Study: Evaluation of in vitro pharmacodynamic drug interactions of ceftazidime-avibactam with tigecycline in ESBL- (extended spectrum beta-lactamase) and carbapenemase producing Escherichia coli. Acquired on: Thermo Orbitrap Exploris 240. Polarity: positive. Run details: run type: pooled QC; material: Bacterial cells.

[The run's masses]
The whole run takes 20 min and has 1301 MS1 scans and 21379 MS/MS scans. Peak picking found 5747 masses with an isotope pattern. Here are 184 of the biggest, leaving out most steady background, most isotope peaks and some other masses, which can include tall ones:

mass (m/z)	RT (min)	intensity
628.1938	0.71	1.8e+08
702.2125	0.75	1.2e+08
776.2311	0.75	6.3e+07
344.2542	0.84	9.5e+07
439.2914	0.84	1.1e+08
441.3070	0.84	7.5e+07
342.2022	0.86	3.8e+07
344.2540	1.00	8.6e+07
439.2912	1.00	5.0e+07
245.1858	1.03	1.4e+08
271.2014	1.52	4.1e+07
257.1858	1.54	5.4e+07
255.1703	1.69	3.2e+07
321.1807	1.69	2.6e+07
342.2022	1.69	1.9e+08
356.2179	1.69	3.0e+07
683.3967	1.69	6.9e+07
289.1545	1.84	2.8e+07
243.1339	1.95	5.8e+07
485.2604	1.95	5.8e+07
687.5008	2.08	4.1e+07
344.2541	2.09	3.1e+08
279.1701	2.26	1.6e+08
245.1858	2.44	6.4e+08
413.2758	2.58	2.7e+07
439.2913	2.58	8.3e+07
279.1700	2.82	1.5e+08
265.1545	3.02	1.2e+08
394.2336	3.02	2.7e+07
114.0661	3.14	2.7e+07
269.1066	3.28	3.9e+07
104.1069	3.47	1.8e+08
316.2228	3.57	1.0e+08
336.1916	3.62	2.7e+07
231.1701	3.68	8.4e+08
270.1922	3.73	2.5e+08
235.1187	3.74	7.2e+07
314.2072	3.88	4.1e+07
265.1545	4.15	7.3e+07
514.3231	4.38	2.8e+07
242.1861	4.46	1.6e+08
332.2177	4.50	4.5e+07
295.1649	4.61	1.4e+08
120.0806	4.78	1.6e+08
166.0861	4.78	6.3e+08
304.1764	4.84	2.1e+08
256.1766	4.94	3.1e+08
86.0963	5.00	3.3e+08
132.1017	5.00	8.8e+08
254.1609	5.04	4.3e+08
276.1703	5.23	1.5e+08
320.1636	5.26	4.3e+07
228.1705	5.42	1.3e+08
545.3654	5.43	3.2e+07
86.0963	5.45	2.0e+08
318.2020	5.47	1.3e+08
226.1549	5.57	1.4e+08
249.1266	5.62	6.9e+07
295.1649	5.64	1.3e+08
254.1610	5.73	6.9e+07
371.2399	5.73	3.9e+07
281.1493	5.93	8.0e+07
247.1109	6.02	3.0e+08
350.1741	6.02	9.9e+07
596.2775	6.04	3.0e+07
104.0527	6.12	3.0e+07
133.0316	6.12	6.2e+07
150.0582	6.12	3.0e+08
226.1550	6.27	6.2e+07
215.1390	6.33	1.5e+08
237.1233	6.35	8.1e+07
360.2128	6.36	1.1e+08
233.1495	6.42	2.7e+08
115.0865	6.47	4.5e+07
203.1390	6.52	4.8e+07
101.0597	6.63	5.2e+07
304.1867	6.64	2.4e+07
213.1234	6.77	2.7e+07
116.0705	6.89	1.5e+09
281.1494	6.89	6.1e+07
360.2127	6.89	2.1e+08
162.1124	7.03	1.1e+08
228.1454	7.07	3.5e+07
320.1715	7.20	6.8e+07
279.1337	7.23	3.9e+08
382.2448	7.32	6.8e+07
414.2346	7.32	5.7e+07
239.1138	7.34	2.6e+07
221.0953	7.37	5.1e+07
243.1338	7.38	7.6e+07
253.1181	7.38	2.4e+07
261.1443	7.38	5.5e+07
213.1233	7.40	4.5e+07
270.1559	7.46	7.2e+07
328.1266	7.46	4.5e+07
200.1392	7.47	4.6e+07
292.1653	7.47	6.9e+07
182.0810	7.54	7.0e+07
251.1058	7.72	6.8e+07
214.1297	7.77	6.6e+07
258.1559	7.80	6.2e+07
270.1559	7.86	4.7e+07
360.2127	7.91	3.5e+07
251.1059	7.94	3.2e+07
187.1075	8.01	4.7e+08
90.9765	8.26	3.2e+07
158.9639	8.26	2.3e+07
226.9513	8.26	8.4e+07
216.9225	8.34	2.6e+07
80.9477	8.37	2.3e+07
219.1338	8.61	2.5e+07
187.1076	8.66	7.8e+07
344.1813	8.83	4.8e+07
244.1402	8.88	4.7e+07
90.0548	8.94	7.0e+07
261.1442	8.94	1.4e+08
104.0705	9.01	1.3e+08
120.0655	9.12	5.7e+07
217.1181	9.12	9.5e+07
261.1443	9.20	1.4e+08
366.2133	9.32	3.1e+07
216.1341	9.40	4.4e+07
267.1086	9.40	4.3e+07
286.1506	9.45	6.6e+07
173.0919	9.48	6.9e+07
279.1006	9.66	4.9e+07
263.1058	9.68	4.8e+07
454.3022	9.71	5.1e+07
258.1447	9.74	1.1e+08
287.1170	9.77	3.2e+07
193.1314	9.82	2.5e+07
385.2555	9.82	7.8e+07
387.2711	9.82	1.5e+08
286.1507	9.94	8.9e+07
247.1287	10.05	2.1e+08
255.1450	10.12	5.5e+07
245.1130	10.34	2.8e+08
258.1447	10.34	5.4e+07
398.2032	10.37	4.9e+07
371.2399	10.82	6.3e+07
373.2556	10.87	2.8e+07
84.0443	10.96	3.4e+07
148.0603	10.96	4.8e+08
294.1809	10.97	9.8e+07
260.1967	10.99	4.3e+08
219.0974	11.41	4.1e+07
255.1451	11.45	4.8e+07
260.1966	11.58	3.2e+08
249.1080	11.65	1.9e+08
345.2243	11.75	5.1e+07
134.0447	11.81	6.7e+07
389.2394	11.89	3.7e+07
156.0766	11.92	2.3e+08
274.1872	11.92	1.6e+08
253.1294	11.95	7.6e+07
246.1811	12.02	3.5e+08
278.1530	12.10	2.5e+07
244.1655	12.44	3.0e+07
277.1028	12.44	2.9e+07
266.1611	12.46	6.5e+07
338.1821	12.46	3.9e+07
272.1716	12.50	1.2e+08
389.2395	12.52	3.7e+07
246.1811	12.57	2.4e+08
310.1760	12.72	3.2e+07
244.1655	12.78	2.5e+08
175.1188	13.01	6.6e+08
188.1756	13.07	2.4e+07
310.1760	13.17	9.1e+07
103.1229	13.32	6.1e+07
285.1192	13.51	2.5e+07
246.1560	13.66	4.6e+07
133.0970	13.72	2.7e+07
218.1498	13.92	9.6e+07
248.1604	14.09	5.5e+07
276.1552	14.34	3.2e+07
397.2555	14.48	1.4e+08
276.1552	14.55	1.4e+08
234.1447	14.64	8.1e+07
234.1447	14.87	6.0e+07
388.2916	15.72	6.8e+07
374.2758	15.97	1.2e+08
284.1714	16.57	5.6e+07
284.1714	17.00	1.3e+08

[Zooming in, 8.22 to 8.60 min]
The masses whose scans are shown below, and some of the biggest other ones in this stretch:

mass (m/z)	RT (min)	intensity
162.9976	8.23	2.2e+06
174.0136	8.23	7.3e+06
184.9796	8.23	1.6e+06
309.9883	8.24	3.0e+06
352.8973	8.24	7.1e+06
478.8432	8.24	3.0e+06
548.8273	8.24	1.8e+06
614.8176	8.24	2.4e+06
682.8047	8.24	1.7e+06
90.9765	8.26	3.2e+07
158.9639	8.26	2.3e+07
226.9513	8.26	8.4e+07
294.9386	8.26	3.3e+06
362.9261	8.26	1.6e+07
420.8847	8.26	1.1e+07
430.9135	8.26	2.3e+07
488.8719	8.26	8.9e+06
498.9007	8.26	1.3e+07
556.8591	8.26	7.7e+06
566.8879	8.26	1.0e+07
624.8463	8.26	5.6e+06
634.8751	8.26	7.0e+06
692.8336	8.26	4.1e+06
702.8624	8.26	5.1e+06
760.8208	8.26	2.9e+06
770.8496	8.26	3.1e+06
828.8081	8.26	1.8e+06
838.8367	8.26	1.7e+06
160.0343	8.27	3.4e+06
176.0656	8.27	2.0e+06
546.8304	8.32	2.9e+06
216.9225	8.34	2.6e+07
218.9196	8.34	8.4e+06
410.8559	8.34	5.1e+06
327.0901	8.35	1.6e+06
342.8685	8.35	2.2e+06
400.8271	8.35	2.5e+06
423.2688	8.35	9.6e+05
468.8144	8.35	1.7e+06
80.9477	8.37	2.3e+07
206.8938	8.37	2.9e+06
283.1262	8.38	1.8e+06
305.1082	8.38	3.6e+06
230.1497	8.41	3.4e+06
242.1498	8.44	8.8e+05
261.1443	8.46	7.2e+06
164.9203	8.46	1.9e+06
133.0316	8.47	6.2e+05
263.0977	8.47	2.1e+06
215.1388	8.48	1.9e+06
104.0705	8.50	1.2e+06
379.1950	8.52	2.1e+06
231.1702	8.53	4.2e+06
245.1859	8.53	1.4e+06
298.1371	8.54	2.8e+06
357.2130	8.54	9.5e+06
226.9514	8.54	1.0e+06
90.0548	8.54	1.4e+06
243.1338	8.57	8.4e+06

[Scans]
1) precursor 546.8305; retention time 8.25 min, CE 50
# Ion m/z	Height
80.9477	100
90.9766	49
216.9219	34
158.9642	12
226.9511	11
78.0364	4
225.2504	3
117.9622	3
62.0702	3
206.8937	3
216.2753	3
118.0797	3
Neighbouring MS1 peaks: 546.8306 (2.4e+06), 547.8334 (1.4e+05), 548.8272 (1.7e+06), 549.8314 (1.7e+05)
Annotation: Reads as inorganic or metal-containing ion. (p = 0.80)

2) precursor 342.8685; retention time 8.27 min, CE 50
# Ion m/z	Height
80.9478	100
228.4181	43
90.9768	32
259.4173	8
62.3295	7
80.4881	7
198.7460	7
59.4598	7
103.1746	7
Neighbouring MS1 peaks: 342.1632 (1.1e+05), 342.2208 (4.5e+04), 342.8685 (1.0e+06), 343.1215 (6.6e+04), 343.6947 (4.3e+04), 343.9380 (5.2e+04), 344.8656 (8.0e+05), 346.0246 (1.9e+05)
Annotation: Reads as inorganic or metal-containing ion. (p = 0.80)

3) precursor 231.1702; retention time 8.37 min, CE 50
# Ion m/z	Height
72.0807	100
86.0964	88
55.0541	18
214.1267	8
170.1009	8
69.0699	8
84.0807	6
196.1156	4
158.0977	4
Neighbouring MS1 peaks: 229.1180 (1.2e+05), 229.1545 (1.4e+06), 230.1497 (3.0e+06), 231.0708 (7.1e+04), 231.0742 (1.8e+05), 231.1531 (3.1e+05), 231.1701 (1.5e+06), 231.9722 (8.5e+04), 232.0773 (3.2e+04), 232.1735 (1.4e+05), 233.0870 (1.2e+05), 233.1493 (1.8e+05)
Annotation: Tentatively ValylIsoleucine, CCC(C)C(NC(=O)C(N)C(C)C)C(=O)O or a related isomer (C11H22N2O3, [M+H]+). (p = 0.54).
Assigned peaks: 55.0541 C4H7+ | 69.0699 C5H9+ | 72.0807 C4H10N+ | 84.0807 C5H10N+ | 86.0964 C5H12N+

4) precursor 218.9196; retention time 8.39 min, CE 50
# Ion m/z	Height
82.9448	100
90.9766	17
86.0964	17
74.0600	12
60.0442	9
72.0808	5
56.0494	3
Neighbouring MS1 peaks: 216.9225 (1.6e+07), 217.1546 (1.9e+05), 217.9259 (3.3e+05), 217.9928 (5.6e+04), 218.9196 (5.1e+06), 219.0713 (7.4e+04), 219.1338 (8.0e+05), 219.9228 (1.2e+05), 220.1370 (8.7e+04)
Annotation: No annotation.

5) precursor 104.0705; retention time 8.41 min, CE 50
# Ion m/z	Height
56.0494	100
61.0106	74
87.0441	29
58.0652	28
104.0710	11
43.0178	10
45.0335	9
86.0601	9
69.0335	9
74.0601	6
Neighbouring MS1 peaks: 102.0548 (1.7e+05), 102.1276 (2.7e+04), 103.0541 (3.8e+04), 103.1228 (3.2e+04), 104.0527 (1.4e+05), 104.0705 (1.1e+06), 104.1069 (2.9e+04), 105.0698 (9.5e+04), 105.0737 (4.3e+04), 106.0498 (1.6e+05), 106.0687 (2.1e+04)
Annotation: C4H10NO2+; most likely C4H9NO2 as [M+H]+. No structure assigned. (p = 0.86).
Chance of each structure for C4H9NO2 [M+H]+: (3-aminooxetan-3-yl)methanol, NC1(CO)COC1: 0.11 | something else: 0.89
Assigned peaks: 43.0178 C2H3O+ loss of C2H7NO | 45.0335 C2H5O+ loss of C2H5NO | 56.0494 C3H6N+ loss of CH4O2 | 58.0652 C3H8N+ loss of CH2O2 | 69.0335 C4H5O+ loss of H2O + NH3 | 74.0601 C3H8NO+ loss of CH2O | 86.0601 C4H8NO+ loss of H2O | 87.0441 C4H7O2+ loss of NH3 | 104.0710 C4H10NO2+ precursor

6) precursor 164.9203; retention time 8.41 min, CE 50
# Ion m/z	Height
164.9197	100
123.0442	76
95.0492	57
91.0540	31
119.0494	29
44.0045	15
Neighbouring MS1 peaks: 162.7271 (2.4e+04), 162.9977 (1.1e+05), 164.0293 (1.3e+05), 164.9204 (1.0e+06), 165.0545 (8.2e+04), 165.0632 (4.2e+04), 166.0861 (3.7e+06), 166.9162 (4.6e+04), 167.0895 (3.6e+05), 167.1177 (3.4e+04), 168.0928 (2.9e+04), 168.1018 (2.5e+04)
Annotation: Unknown.

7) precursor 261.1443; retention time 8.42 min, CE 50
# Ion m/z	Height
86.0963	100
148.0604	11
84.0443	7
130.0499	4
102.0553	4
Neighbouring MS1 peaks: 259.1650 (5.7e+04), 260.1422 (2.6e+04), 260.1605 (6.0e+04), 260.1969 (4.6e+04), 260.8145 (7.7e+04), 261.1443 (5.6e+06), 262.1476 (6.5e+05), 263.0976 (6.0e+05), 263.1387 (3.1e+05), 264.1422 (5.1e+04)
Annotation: [M+H]+ of C11H20N2O5; probably Leu-Glu, CC(C)CC(N)C(=O)NC(CCC(=O)O)C(=O)O or a near isomer. (p = 0.88).
Assigned peaks: 84.0443 C4H6NO+ | 86.0963 C5H12N+ | 148.0604 C5H10NO4+

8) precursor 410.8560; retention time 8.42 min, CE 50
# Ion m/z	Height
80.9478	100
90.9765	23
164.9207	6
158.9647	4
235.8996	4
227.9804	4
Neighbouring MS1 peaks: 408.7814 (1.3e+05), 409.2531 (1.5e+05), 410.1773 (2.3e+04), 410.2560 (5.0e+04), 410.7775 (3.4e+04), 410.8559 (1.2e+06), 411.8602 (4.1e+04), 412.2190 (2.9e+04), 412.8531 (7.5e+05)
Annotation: Reads as inorganic or metal-containing ion. (p = 0.80)

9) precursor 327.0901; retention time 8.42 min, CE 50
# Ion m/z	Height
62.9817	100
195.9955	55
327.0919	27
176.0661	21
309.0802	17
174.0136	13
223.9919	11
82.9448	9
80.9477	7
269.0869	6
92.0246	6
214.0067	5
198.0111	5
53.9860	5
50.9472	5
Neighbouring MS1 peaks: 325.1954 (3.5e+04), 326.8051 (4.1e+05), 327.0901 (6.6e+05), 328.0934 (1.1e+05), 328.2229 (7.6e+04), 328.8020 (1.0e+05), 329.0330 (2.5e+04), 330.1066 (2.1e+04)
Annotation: Neutral losses: H2O to 309.0802. Small ions: 92.0246 C4H2N3+.

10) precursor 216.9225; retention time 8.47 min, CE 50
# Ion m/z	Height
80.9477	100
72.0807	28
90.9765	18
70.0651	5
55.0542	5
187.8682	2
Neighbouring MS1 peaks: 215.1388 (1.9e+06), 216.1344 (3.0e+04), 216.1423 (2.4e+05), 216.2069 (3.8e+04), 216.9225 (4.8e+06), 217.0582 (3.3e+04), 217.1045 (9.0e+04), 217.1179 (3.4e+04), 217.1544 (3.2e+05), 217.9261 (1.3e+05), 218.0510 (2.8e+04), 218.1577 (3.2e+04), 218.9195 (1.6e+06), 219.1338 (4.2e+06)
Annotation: Reads as salt cluster ion (C2O2ClF3Na3+). (p = 0.97)

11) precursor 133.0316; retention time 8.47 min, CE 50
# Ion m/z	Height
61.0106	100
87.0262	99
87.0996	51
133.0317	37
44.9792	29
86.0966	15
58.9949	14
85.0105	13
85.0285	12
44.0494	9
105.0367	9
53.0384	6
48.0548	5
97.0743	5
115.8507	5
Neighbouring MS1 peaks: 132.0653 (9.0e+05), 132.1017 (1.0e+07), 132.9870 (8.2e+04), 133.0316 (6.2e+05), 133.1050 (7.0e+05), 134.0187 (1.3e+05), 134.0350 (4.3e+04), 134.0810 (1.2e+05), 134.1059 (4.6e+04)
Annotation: Neutral losses: CH2O2 to 87.0262. Small ions: 85.0285 C4H5O2+, 53.0384 C4H5+. The spectrum may be mixed.

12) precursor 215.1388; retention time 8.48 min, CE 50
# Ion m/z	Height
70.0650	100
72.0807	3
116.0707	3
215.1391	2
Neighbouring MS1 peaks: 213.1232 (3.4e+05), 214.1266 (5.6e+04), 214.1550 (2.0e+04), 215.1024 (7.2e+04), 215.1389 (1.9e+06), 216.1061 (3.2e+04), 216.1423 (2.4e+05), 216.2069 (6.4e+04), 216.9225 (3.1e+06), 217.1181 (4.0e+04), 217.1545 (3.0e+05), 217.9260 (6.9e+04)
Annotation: [M+H]+ of C10H18N2O3; probably H-Pro-Val-OH, CC(C)C(NC(=O)C1CCCN1)C(=O)O or a near isomer. (p = 0.78). Likely class: Carboxylic acids and derivatives.
Assigned peaks: 70.0650 C4H8N+ | 215.1391 C10H19N2O3+ precursor

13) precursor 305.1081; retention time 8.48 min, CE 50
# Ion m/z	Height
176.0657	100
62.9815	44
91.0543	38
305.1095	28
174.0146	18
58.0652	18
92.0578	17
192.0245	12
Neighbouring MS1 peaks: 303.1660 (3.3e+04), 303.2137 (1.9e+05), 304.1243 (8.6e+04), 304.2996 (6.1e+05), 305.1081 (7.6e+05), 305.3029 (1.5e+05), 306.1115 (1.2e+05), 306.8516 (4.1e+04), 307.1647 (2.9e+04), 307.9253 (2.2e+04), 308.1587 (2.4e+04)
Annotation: Neutral losses: C5H7NO3 to 176.0657. Small ions: 91.0543 C7H7+, 58.0652 C3H8N+.

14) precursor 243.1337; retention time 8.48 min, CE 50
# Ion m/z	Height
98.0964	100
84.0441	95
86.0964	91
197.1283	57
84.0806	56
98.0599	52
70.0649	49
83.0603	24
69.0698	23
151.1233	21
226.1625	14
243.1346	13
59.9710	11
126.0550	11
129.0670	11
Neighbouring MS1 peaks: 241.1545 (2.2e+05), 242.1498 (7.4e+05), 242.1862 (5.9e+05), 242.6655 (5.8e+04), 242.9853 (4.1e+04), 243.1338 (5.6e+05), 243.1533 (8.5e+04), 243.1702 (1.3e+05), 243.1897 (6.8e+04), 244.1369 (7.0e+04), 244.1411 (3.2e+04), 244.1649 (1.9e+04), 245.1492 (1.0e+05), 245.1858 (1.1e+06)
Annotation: C11H19N2O4+; most likely C11H18N2O4 as [M+H]+. No structure assigned. A better scan would help confirm this. (p = 0.75).
Assigned peaks: 69.0698 C5H9+ | 70.0649 C4H8N+ | 83.0603 C4H7N2+ | 84.0441 C4H6NO+ | 84.0806 C5H10N+ | 86.0964 C5H12N+ | 98.0599 C5H8NO+ | 98.0964 C6H12N+ | 126.0550 C6H8NO2+ | 151.1233 C9H15N2+ loss of C2H4O4 | 197.1283 C10H17N2O2+ loss of CH2O2 | 243.1346 C11H19N2O4+ precursor

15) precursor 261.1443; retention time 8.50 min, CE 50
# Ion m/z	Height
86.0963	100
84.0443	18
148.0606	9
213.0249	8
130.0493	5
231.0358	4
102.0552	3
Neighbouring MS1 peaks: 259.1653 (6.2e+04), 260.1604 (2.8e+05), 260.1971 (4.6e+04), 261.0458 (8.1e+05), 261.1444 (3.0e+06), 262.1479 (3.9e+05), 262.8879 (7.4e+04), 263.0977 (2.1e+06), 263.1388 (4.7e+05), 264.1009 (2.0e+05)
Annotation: [M+H]+ of C11H20N2O5; probably Leu-Glu, CC(C)CC(N)C(=O)NC(CCC(=O)O)C(=O)O or a near isomer. (p = 0.88).
Assigned peaks: 84.0443 C4H6NO+ | 86.0963 C5H12N+ | 130.0493 C5H8NO3+ | 148.0606 C5H10NO4+

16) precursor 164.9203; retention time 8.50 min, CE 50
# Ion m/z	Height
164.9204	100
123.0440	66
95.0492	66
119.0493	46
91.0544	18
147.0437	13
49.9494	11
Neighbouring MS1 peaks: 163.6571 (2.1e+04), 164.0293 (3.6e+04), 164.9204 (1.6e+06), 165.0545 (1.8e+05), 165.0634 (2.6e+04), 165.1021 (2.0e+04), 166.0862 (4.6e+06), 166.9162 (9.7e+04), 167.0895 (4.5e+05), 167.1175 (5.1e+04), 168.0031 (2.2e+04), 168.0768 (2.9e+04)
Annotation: Unknown.

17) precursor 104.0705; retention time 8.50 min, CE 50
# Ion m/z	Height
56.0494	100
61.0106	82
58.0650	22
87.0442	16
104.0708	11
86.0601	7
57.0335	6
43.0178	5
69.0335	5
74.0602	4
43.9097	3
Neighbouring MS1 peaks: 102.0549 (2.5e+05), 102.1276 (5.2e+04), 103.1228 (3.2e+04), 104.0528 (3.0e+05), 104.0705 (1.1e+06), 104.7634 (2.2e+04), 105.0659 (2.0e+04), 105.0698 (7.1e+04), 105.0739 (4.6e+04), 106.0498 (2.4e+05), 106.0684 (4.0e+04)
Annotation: C4H10NO2+; most likely C4H9NO2 as [M+H]+. No structure assigned. (p = 0.86).
Chance of each structure for C4H9NO2 [M+H]+: (3-aminooxetan-3-yl)methanol, NC1(CO)COC1: 0.11 | something else: 0.89
Assigned peaks: 43.0178 C2H3O+ loss of C2H7NO | 56.0494 C3H6N+ loss of CH4O2 | 57.0335 C3H5O+ loss of CH5NO | 58.0650 C3H8N+ loss of CH2O2 | 69.0335 C4H5O+ loss of H2O + NH3 | 74.0602 C3H8NO+ loss of CH2O | 86.0601 C4H8NO+ loss of H2O | 87.0442 C4H7O2+ loss of NH3 | 104.0708 C4H10NO2+ precursor

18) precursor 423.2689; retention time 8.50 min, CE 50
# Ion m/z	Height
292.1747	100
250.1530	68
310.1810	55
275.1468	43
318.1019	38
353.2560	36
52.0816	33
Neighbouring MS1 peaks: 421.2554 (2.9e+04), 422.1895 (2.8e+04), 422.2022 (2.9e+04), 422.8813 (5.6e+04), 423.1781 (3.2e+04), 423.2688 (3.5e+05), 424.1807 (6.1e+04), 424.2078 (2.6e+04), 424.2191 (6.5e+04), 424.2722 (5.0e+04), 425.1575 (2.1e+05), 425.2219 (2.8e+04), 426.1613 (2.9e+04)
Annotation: C18H36N6NaO4+; most likely C18H36N6O4 as [M+Na]+. No structure assigned. (p = 0.88). Likely class: Polypeptides. A better scan would help confirm this.
Assigned peaks: 250.1530 C11H21N3NaO2+ | 292.1747 C12H23N5NaO2+

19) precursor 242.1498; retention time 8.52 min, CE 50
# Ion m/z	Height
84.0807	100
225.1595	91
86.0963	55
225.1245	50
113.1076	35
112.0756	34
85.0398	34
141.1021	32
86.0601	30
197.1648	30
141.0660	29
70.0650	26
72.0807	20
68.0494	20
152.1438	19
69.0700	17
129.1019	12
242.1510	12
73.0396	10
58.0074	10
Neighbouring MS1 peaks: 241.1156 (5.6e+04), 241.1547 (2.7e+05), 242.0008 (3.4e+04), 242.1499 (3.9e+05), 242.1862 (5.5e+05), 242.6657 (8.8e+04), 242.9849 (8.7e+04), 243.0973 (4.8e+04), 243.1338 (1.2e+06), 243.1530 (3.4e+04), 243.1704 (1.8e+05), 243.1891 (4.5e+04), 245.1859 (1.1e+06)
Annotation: Tentatively CC(C)CC1NC(=O)C(CCC(N)=O)NC1=O or a related isomer (C11H19N3O3, [M+H]+). (p = 0.51) The spectrum may be mixed.
Chance of each structure for C11H19N3O3 [M+H]+: CC(C)CC1NC(=O)C(CCC(N)=O)NC1=O: 0.39 | NCCCCC1NC(=O)C2CC(O)CN2C1=O (in silico): 0.03 | something else: 0.58
Assigned peaks: 68.0494 C4H6N+ | 69.0700 C5H9+ | 70.0650 C4H8N+ | 72.0807 C4H10N+ | 73.0396 C2H5N2O+ | 84.0807 C5H10N+ | 85.0398 C3H5N2O+ | 86.0601 C4H8NO+ | 86.0963 C5H12N+ | 112.0756 C6H10NO+ | 113.1076 C6H13N2+ | 129.1019 C6H13N2O+ | 141.0660 C6H9N2O2+ | 141.1021 C7H13N2O+ | 152.1438 C10H18N+ loss of CH2N2O3 | 242.1510 C11H20N3O3+ precursor

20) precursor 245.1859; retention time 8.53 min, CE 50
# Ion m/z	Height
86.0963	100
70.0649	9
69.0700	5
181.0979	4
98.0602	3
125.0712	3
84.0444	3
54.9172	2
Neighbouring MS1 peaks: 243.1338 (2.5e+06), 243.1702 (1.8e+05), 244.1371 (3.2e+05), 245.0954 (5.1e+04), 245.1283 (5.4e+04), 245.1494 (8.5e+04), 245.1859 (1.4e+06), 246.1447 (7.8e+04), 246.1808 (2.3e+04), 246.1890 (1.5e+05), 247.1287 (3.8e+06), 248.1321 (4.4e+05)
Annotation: Tentatively H-Leu-Ile-OH, CCC(C)C(NC(=O)C(N)CC(C)C)C(=O)O or a related isomer (C12H24N2O3, [M+H]+). (p = 0.57).
Assigned peaks: 69.0700 C5H9+ | 70.0649 C4H8N+ | 86.0963 C5H12N+

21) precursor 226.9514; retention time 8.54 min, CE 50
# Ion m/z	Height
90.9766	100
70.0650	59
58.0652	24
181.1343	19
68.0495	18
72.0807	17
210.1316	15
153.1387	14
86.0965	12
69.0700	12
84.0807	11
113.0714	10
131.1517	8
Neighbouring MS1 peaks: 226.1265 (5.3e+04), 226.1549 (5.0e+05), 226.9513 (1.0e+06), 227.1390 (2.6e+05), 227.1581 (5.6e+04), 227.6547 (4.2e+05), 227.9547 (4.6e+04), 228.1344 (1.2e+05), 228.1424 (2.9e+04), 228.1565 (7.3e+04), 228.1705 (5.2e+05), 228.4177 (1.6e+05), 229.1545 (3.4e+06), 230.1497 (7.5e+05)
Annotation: Reads as salt cluster ion. A better scan would help confirm this. (p = 0.95)

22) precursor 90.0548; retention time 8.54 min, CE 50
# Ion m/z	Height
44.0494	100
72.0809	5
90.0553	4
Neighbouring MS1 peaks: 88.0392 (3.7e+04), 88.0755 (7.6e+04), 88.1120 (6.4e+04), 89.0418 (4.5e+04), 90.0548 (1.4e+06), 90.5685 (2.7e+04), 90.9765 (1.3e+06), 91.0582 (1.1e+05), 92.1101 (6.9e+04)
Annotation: C3H8NO2+; most likely C3H7NO2 as [M+H]+. No structure assigned. (p = 0.76).
Chance of each structure for C3H7NO2 [M+H]+: Alanine, CC(N)C(=O)O: 0.17 | Sarcosine, CNCC(=O)O: 0.03 | something else: 0.80
Assigned peaks: 44.0494 C2H6N+ loss of CH2O2 | 90.0553 C3H8NO2+ precursor

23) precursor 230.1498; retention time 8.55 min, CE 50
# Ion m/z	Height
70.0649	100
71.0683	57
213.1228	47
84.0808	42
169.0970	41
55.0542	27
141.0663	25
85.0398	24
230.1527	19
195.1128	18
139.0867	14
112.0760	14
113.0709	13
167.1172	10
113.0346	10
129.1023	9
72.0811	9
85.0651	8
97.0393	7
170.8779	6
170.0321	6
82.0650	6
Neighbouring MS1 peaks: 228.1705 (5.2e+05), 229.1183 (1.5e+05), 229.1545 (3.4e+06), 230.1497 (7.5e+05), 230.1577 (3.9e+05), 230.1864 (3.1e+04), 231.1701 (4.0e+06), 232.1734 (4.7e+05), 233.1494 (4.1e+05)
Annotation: Tentative composition C10H20N3O3+. (p = 0.52).
Assigned peaks: 55.0542 C4H7+ | 70.0649 C4H8N+ | 72.0811 C4H10N+ | 82.0650 C5H8N+ | 84.0808 C5H10N+ | 85.0398 C3H5N2O+ | 85.0651 C5H9O+ | 97.0393 C4H5N2O+ | 112.0760 C6H10NO+ | 113.0346 C4H5N2O2+ | 113.0709 C5H9N2O+ | 129.1023 C6H13N2O+ | 139.0867 C7H11N2O+ loss of C3H9NO2 | 141.0663 C6H9N2O2+ loss of C4H11NO | 167.1172 C9H15N2O+ loss of CH5NO2 | 169.0970 C8H13N2O2+ loss of C2H7NO | 195.1128 C10H15N2O2+ loss of H2O + NH3 | 213.1228 C10H17N2O3+ loss of NH3

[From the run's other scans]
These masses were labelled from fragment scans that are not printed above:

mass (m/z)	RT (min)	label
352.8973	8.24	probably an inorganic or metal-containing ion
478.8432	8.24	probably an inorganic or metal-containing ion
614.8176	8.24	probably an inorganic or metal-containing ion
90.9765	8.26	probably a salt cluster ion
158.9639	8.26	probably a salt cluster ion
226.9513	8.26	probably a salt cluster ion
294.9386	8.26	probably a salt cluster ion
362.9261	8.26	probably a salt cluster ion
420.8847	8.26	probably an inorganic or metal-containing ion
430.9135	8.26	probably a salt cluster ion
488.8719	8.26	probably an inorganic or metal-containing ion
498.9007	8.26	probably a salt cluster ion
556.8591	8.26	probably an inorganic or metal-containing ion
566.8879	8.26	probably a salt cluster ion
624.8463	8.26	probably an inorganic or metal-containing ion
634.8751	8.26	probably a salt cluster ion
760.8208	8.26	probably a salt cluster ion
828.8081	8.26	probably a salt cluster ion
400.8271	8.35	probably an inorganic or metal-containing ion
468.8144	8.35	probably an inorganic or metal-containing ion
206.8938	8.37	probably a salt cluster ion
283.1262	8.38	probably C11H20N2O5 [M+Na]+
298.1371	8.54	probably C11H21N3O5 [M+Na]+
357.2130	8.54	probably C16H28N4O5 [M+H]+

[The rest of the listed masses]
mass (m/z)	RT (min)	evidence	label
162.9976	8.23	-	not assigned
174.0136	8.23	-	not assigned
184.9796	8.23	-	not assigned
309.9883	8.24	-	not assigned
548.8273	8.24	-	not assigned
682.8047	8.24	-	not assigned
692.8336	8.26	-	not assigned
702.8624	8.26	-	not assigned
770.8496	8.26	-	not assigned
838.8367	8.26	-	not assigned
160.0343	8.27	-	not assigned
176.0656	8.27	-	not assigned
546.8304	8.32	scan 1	probably an inorganic or metal-containing ion
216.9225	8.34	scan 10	probably a salt cluster ion
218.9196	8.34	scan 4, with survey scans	probably an isotope peak of 216.9225
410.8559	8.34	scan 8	probably an inorganic or metal-containing ion
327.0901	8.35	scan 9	not assigned
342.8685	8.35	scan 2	probably an inorganic or metal-containing ion
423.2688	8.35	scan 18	probably C18H36N6O4 [M+Na]+
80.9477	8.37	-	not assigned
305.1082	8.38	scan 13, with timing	probably [M+2Na-H]+ of the molecule that gives 283.1262 (C11H20N2O5)
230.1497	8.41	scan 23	tentatively C10H20N3O3+
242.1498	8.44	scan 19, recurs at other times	tentatively CC(C)CC1NC(=O)C(CCC(N)=O)NC1=O or an isomer, C11H19N3O3 [M+H]+ (the spectrum may be mixed) (perhaps background, or a peak's tail)
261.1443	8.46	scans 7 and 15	likely Leu-Glu or an isomer, C11H20N2O5 [M+H]+
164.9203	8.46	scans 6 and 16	not assigned
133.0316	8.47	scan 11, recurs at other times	not assigned (perhaps background, or a peak's tail)
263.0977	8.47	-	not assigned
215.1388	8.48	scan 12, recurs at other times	likely H-Pro-Val-OH or an isomer, C10H18N2O3 [M+H]+ (perhaps background, or a peak's tail)
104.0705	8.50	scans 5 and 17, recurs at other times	probably C4H9NO2 [M+H]+ (perhaps background, or a peak's tail)
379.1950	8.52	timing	probably [M+Na]+ of the molecule that gives 357.2130 (C16H28N4O5)
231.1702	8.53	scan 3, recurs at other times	tentatively ValylIsoleucine or an isomer, C11H22N2O3 [M+H]+ (perhaps background, or a peak's tail)
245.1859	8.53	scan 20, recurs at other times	tentatively H-Leu-Ile-OH or an isomer, C12H24N2O3 [M+H]+ (perhaps background, or a peak's tail)
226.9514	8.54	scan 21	probably a salt cluster ion
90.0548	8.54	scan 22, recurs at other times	probably C3H7NO2 [M+H]+ (perhaps background, or a peak's tail)
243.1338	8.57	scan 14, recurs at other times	probably C11H18N2O4 [M+H]+ (perhaps background, or a peak's tail)

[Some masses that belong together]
- At 8.38 min, 2 masses probably come from one molecule, C11H20N2O5: 283.1262 [M+Na]+ and 305.1082 [M+2Na-H]+.
- At 8.54 min, 2 masses probably come from one molecule, C16H28N4O5: 357.2130 [M+H]+ and 379.1950 [M+Na]+.